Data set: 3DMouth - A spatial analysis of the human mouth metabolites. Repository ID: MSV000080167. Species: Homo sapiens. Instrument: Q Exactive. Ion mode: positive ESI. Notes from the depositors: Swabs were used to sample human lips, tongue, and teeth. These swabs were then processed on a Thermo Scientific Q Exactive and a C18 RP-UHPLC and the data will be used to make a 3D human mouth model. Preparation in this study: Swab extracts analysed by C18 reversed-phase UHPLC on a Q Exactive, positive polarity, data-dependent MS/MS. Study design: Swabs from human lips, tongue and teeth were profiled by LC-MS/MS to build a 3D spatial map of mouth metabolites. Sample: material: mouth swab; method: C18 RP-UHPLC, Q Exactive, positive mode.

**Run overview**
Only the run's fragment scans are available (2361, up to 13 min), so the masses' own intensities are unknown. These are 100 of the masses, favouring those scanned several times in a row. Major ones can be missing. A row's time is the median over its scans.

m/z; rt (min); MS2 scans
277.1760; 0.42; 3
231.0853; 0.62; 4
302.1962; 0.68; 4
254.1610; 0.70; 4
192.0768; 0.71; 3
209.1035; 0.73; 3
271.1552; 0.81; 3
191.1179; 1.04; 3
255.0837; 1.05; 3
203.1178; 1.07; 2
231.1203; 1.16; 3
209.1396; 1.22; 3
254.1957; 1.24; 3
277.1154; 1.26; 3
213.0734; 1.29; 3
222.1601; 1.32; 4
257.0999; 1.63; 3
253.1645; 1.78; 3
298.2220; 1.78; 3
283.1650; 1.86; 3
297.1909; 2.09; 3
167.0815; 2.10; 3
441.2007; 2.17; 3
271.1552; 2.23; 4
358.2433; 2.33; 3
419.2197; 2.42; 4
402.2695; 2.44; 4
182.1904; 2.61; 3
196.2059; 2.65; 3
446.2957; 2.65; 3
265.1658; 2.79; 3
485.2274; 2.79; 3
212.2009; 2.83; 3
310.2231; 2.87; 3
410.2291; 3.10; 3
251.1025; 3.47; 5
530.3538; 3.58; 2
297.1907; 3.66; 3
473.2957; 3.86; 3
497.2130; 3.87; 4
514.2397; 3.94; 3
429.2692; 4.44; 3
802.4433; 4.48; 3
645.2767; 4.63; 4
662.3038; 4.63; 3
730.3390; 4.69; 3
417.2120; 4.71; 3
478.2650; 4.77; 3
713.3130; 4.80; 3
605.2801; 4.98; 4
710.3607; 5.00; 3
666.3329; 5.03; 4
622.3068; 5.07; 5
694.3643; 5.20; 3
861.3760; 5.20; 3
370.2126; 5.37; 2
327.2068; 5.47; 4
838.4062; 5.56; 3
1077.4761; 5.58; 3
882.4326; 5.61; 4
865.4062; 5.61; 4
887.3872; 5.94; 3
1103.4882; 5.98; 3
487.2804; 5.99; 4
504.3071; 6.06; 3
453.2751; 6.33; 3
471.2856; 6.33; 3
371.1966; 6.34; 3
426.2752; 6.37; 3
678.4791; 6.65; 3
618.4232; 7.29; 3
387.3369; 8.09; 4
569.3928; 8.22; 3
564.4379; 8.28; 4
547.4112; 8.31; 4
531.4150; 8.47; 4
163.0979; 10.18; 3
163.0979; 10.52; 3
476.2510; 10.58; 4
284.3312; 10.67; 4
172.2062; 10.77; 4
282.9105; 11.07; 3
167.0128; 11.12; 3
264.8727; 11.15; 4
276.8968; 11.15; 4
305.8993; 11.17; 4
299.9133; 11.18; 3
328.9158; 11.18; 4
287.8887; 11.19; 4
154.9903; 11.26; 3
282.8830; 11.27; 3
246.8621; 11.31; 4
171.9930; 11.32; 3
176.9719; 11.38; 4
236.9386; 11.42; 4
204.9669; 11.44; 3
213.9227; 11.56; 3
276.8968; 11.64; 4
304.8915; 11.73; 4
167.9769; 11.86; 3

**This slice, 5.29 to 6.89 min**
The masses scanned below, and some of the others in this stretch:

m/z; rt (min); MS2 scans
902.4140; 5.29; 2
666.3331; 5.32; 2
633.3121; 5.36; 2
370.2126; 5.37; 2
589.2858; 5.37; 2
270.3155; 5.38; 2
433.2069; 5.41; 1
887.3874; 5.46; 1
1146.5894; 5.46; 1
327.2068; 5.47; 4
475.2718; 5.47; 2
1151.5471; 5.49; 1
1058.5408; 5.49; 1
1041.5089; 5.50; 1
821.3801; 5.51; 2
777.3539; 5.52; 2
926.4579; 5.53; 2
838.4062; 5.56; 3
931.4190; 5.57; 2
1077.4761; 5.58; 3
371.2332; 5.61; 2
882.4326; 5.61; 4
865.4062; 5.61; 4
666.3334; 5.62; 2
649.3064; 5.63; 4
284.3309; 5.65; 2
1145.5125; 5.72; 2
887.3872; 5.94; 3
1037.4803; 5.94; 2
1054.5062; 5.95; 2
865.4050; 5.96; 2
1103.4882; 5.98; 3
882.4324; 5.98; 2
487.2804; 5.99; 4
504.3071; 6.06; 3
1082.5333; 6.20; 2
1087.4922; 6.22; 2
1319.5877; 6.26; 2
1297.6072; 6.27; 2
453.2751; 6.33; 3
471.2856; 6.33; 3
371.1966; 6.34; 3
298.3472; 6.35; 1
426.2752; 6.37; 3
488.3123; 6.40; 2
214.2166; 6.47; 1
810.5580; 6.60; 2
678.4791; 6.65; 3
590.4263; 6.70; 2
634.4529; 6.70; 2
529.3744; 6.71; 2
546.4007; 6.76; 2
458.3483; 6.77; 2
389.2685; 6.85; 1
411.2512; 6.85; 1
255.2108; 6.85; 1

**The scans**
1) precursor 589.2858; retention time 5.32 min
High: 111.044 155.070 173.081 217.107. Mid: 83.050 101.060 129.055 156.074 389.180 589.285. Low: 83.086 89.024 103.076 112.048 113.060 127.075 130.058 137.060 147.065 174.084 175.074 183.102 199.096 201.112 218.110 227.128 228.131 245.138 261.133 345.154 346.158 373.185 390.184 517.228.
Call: Tentative composition C28H45O13+. (p = 0.85).
Peaks: 83.050 C5H7O+ | 101.060 C5H9O2+ | 111.044 C6H7O2+ | 127.075 C7H11O2+ | 129.055 C6H9O3+ | 147.065 C6H11O4+ | 173.081 C8H13O4+ | 183.102 C10H15O3+ | 201.112 C10H17O4+ | 217.107 C10H17O5+ | 227.128 C12H19O4+ | 345.154 C16H25O8+ | 389.180 C18H29O9+ | 589.285 precursor

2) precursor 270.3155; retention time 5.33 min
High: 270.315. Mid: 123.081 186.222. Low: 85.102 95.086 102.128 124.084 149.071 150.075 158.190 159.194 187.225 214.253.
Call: The ion is C18H40N+.

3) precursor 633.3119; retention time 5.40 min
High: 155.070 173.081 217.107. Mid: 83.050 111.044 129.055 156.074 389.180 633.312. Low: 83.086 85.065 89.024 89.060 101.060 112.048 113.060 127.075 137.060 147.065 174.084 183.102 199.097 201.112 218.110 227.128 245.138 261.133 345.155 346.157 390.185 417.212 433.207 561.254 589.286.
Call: Tentative composition C30H49O14+. (p = 0.69).
Peaks: 83.050 C5H7O+ | 101.060 C5H9O2+ | 111.044 C6H7O2+ | 127.075 C7H11O2+ | 129.055 C6H9O3+ | 173.081 C8H13O4+ | 217.107 C10H17O5+ | 227.128 C12H19O4+ | 245.138 C12H21O5+ | 345.155 C16H25O8+ | 389.180 C18H29O9+ | 433.207 C20H33O10+ | 633.312 precursor

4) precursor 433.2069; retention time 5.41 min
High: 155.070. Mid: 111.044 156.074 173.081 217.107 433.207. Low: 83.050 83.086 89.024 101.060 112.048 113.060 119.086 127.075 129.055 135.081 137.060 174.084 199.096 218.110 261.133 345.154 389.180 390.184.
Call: [M+H]+ of C20H32O10; best candidate, uncertain: 1,4,7,14,17,20-hexaoxacyclohexacosane-8,13,21,26-tetrone, O=C1CCCCC(=O)OCCOCCOC(=O)CCCCC(=O)OCCOCCO1. (p = 0.67).
Ranked candidates for C20H32O10 [M+H]+: 1,4,7,14,17,20-hexaoxacyclohexacosane-8,13,21,26-tetrone, O=C1CCCCC(=O)OCCOCCOC(=O)CCCCC(=O)OCCOCCO1: 0.67 | something else: 0.33
Peaks: 83.050 C5H7O+ | 111.044 C6H7O2+ | 127.075 C7H11O2+ | 173.081 C8H13O4+ | 217.107 C10H17O5+ | 389.180 C18H29O9+ loss of C2H4O | 433.207 precursor

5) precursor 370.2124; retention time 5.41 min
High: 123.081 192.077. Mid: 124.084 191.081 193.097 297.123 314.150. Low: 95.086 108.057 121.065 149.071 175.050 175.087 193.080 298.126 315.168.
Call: Ion C21H28N3O3+, likely [M+H]+ of C21H27N3O3; structure open. (p = 0.86).
Peaks: 123.081 C8H11O+ | 149.071 C8H9N2O+ | 191.081 C10H11N2O2+ loss of C11H17NO | 192.077 C9H10N3O2+ loss of C12H18O | 193.097 C10H13N2O2+ loss of C11H15NO | 297.123 C17H17N2O3+ loss of C4H11N | 314.150 C17H20N3O3+ loss of C4H8

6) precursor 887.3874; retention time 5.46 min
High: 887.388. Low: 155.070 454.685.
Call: Tentative composition C40H64NaO20+. This scan alone may not settle the call. (p = 0.70)

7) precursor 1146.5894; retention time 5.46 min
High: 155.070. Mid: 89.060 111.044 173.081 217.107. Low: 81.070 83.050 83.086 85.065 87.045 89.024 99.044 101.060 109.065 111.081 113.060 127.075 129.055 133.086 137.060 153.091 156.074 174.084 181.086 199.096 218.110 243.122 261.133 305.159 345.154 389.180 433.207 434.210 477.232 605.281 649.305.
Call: Ion C52H92NO26+, likely [2M+NH4]+ of C26H44O13; structure open. (p = 0.77). Class: Carboxylic acids and derivatives. This ion alone may not settle the call.
Peaks: 83.050 C5H7O+ | 89.060 C4H9O2+ | 111.044 C6H7O2+ | 127.075 C7H11O2+ | 129.055 C6H9O3+ | 137.060 C8H9O2+ | 173.081 C8H13O4+ | 199.096 C10H15O4+ | 217.107 C10H17O5+ | 261.133 C12H21O6+

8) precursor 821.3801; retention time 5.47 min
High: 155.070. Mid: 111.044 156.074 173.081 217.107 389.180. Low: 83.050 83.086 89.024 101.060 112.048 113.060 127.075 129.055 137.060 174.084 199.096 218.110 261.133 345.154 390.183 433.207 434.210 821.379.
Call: Tentative composition C38H61O19+. (p = 0.58).
Ranked candidates for C38H60O19 [M+H]+: O=C1CCCCC(=O)OCCOCCOC(=O)CCCCC(=O)OCCOC(=O)CCCCC(=O)OCCOCCOC(=O)CCCCC(=O)OCCOCCO1 (in silico): 0.18 | something else: 0.82
Peaks: 83.050 C5H7O+ | 111.044 C6H7O2+ | 173.081 C8H13O4+ | 217.107 C10H17O5+ | 821.379 precursor

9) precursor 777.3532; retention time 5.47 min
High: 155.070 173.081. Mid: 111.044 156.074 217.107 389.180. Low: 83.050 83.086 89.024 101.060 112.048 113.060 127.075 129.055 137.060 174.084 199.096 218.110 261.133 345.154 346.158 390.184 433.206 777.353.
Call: Ion C36H57O18+, likely [2M+H]+ of C18H28O9; structure open. This ion alone may not settle the call. (p = 0.77).
Peaks: 83.050 C5H7O+ | 111.044 C6H7O2+ | 127.075 C7H11O2+ | 129.055 C6H9O3+ | 173.081 C8H13O4+ | 217.107 C10H17O5+ | 345.154 C16H25O8+ | 777.353 precursor

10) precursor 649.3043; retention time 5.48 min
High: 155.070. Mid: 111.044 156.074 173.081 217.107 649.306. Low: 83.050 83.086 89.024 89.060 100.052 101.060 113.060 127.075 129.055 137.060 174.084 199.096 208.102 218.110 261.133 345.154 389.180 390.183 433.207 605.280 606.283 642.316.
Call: Tentative composition C30H49O15+. (p = 0.66).
Ranked candidates for C30H48O15 [M+H]+: O=C1CCCCC(=O)OCCOCCOC(=O)CCCCC(=O)OCCOCCOC(=O)CCCCC(=O)OCCOCCO1 (in silico): 0.22 | something else: 0.78
Peaks: 83.050 C5H7O+ | 111.044 C6H7O2+ | 127.075 C7H11O2+ | 129.055 C6H9O3+ | 173.081 C8H13O4+ | 217.107 C10H17O5+ | 389.180 C18H29O9+ | 649.306 precursor

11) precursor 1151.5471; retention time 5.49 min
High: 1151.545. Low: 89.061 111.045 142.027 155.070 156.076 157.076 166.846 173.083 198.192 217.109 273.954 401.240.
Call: Comes out with scan 7, and the two masses fit one molecule, C26H44O13, as [2M+NH4]+ there and [2M+Na]+ here. So this ion is probably C52H88NaO26+.
Peaks: 89.061 C4H9O2+ | 111.045 C6H7O2+ | 173.083 C8H13O4+ | 217.109 C10H17O5+ | 401.240 C17H37O10+ | 1151.545 precursor

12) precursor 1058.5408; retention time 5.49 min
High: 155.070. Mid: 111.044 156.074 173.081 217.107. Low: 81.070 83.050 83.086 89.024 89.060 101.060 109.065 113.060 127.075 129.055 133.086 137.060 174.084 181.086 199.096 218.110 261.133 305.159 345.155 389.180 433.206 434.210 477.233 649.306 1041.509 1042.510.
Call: Tentative composition C48H84NO24+. (p = 0.53).
Peaks: 83.050 C5H7O+ | 89.060 C4H9O2+ | 111.044 C6H7O2+ | 127.075 C7H11O2+ | 129.055 C6H9O3+ | 137.060 C8H9O2+ | 173.081 C8H13O4+ | 199.096 C10H15O4+ | 217.107 C10H17O5+ | 261.133 C12H21O6+

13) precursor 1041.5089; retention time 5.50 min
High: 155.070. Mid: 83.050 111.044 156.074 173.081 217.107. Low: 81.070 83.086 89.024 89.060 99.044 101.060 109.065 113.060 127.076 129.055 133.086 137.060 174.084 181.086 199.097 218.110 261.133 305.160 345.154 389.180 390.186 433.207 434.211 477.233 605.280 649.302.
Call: Tentative composition C48H81O24+. This ion alone may not settle the call. (p = 0.78).
Peaks: 83.050 C5H7O+ | 89.060 C4H9O2+ | 111.044 C6H7O2+ | 127.076 C7H11O2+ | 129.055 C6H9O3+ | 173.081 C8H13O4+ | 217.107 C10H17O5+ | 261.133 C12H21O6+

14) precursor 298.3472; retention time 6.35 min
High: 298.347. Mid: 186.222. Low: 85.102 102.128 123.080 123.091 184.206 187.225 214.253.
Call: The ion is C20H44N+. (p = 0.97). Class: Organonitrogen compounds.
Peaks: 102.128 C6H16N+ loss of C14H28 | 186.222 C12H28N+ loss of C8H16 | 298.347 precursor

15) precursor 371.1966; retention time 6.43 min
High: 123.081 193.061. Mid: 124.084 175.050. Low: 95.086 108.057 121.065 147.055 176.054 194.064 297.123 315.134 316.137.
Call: Ion C21H27N2O4+, likely [M+H]+ of C21H26N2O4; structure open. (p = 0.92). Class: Benzene and substituted derivatives.
Peaks: 123.081 C8H11O+ | 175.050 C9H7N2O2+ loss of C12H20O2 | 193.061 C9H9N2O3+ loss of C12H18O | 315.134 C17H19N2O4+ loss of C4H8

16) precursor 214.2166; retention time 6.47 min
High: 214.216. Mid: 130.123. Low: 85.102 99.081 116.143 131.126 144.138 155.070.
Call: Ion C13H28NO+, likely [M+H]+ of C13H27NO; structure open. (p = 1.00).
Peaks: 85.102 C6H13+ loss of C7H15NO | 130.123 C7H16NO+ loss of C6H12 | 144.138 C8H18NO+ loss of C5H10 | 214.216 precursor

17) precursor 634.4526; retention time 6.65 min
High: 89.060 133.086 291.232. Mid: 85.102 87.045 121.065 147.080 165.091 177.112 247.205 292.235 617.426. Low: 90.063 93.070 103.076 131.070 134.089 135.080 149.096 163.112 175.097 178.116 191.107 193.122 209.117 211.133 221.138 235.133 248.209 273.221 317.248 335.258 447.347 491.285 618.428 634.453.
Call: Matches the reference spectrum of Nonoxynol-9. Formula C33H60O10, ion [M+NH4]+, structure CCCCCCCCCc1ccc(OCCOCCOCCOCCOCCOCCOCCOCCOCCO)cc1. Class: Phenol ethers.
Peaks: 85.102 C6H13+ (*CCCCCC) | 87.045 C4H7O2+ | 89.060 C4H9O2+ (*CCOCCO) | 93.070 C7H9+ | 121.065 C8H9O+ | 131.070 C6H11O3+ | 135.080 C9H11O+ | 147.080 C10H11O+ | 149.096 C10H13O+ | 163.112 C11H15O+ | 165.091 C10H13O2+ | 175.097 C8H15O4+ | 177.112 C8H17O4+ (*CCOCCOCCOCCO) | 191.107 C12H15O2+ | 193.122 C12H17O2+ | 209.117 C12H17O3+ | 211.133 C12H19O3+ | 221.138 C10H21O5+ (*CCOCCOCCOCCOCCO) | 247.205 C17H27O+ (*CCOc1ccc(CCCCCCCCC)cc1) | 273.221 C19H29O+ | 291.232 C19H31O2+ (*CCOCCOc1ccc(CCCCCCCCC)cc1) | 335.258 C21H35O3+ (*CCOCCOCCOc1ccc(CCCCCCCCC)cc1) | 491.285 C24H43O10+ (*c1ccc(OCCOCCOCCOCCOCCOCCOCCOCCOCCO)cc1) | 617.426 C33H61O10+ loss of NH3 | 634.453 precursor

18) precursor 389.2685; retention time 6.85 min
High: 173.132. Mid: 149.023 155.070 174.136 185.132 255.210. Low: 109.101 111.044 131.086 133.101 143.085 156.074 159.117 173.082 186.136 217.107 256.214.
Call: [M+H]+ of C24H36O4; best candidate, uncertain: CC(C)c1ccc2c(c1)CCC1C(C)(C(=O)OCCOCCO)CCCC21C. (p = 0.52). Class: Prenol lipids.
Ranked candidates for C24H36O4 [M+H]+: CC(C)c1ccc2c(c1)CCC1C(C)(C(=O)OCCOCCO)CCCC21C: 0.52 | CC(C)c1ccc2c(c1)CCC1CC(C)(C(=O)OCCOCCO)CCC21C: 0.04 | something else: 0.44
Peaks: 131.086 C10H11+ | 149.023 C8H5O3+ | 159.117 C12H15+ | 173.132 C13H17+ | 185.132 C14H17+ | 255.210 C19H27+ loss of C5H10O4

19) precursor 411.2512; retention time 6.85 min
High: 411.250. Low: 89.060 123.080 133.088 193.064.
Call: Elutes with scan 18, and the two masses fit one molecule, C24H36O4, as [M+H]+ there and [M+Na]+ here. That would make the ion C24H36NaO4+.
Peaks: 123.080 C8H11O+ | 193.064 C12H10NaO+ | 411.250 precursor

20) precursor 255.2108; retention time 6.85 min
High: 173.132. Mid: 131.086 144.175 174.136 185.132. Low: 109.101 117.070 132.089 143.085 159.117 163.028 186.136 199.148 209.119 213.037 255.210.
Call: The ion is C19H27+. (p = 1.00).
Peaks: 131.086 C10H11+ loss of C9H16 | 159.117 C12H15+ loss of C7H12 | 173.132 C13H17+ loss of C6H10 | 185.132 C14H17+ loss of C5H10 | 255.210 precursor

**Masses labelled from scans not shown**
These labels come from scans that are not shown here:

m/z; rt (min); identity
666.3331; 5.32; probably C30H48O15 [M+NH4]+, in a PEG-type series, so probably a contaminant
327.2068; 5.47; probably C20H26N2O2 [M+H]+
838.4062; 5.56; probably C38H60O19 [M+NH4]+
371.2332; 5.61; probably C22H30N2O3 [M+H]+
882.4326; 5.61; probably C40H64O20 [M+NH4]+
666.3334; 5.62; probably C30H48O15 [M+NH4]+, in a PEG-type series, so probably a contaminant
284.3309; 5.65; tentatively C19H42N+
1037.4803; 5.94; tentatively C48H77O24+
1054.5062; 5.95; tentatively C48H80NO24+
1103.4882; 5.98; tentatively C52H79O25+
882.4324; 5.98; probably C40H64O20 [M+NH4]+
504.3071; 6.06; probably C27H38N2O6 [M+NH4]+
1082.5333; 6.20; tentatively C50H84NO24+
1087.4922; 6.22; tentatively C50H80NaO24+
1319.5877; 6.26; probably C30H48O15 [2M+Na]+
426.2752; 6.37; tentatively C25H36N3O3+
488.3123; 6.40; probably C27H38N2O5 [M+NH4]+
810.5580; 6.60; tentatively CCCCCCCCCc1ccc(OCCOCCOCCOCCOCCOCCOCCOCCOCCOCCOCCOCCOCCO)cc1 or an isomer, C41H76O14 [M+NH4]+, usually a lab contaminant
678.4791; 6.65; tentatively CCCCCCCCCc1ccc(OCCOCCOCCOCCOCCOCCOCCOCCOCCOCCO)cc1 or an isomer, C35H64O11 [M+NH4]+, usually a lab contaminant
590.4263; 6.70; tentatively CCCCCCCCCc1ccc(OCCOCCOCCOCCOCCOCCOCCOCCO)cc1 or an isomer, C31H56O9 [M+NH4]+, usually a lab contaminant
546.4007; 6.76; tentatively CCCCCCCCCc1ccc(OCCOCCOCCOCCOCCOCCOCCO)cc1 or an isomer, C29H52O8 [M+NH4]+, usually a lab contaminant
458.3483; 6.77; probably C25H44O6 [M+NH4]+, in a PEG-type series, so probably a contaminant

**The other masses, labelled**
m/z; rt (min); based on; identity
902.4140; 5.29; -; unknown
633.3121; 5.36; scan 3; tentatively C30H49O14+
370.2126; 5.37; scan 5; probably C21H27N3O3 [M+H]+
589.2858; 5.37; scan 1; tentatively C28H45O13+
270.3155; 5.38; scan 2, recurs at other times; probably C18H40N+ (perhaps background, or a peak's tail)
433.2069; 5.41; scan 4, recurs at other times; tentatively 1,4,7,14,17,20-hexaoxacyclohexacosane-8,13,21,26-tetrone, C20H32O10 [M+H]+, usually a lab contaminant (perhaps background, or a peak's tail)
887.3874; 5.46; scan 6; tentatively C40H64NaO20+
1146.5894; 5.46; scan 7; probably C26H44O13 [2M+NH4]+, in a PEG-type series, so probably a contaminant
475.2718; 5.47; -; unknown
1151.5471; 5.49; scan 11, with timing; probably [2M+Na]+ of the molecule that gives 1146.5894 (C26H44O13), in a PEG-type series, so probably a contaminant
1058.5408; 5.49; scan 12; tentatively C48H84NO24+, in a PEG-type series, so probably a contaminant
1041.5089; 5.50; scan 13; tentatively C48H81O24+
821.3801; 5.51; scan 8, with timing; probably [M+H]+ of the molecule that gives 838.4062 (C38H60O19)
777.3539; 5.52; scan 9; probably C18H28O9 [2M+H]+
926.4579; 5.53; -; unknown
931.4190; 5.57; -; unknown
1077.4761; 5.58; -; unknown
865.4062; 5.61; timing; probably [M+H]+ of the molecule that gives 882.4326 (C40H64O20)
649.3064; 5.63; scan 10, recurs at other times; tentatively C30H49O15+ (perhaps background, or a peak's tail)
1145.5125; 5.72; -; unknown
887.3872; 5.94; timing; probably [M+Na]+ of the molecule that gives 882.4324 (C40H64O20)
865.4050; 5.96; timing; probably [M+H]+ of the molecule that gives 882.4324 (C40H64O20)
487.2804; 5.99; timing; probably [M+H]+ of the molecule that gives 504.3071 (C27H38N2O6)
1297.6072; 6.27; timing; probably [2M+H]+ of the molecule that gives 1319.5877 (C30H48O15)
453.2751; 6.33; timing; probably [M+H-H2O]+ of the molecule that gives 488.3123 (C27H38N2O5)
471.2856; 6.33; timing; probably [M+H]+ of the molecule that gives 488.3123 (C27H38N2O5)
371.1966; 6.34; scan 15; probably C21H26N2O4 [M+H]+
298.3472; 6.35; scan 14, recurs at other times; C20H44N+ (perhaps background, or a peak's tail)
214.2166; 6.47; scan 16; probably C13H27NO [M+H]+
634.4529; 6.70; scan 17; putatively Nonoxynol-9, C33H60O10 [M+NH4]+, usually a lab contaminant
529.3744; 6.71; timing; probably [M+H]+ of the molecule that gives 546.4007 (tentatively CCCCCCCCCc1ccc(OCCOCCOCCOCCOCCOCCOCCO)cc1 or an isomer), usually a lab contaminant
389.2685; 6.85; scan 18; tentatively CC(C)c1ccc2c(c1)CCC1C(C)(C(=O)OCCOCCO)CCCC21C, C24H36O4 [M+H]+
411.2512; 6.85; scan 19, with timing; probably [M+Na]+ of the molecule that gives 389.2685 (C24H36O4)
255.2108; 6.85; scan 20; C19H27+

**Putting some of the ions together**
- At 5.46 min, 2 masses probably come from one molecule, C26H44O13, in a PEG-type series, so probably a contaminant: 1146.5894 [2M+NH4]+ and 1151.5471 [2M+Na]+.
- At 5.56 min, 2 masses probably come from one molecule, C38H60O19: 838.4062 [M+NH4]+ and 821.3801 [M+H]+.
- At 5.61 min, 2 masses probably come from one molecule, C40H64O20: 882.4326 [M+NH4]+ and 865.4062 [M+H]+.
- At 5.98 min, 3 masses probably come from one molecule, C40H64O20: 882.4324 [M+NH4]+, 865.4050 [M+H]+ and 887.3872 [M+Na]+.
- At 6.06 min, 2 masses probably come from one molecule, C27H38N2O6: 504.3071 [M+NH4]+ and 487.2804 [M+H]+.
- At 6.26 min, 2 masses probably come from one molecule, C30H48O15: 1319.5877 [2M+Na]+ and 1297.6072 [2M+H]+.
- At 6.40 min, 3 masses probably come from one molecule, C27H38N2O5: 488.3123 [M+NH4]+, 471.2856 [M+H]+ and 453.2751 [M+H-H2O]+.
- At 6.76 min, 2 masses probably come from one molecule, tentatively CCCCCCCCCc1ccc(OCCOCCOCCOCCOCCOCCOCCO)cc1 or an isomer (C29H52O8), usually a lab contaminant: 546.4007 [M+NH4]+ and 529.3744 [M+H]+.
- At 6.85 min, 2 masses probably come from one molecule, tentatively CC(C)c1ccc2c(c1)CCC1C(C)(C(=O)OCCOCCO)CCCC21C (C24H36O4): 389.2685 [M+H]+ and 411.2512 [M+Na]+.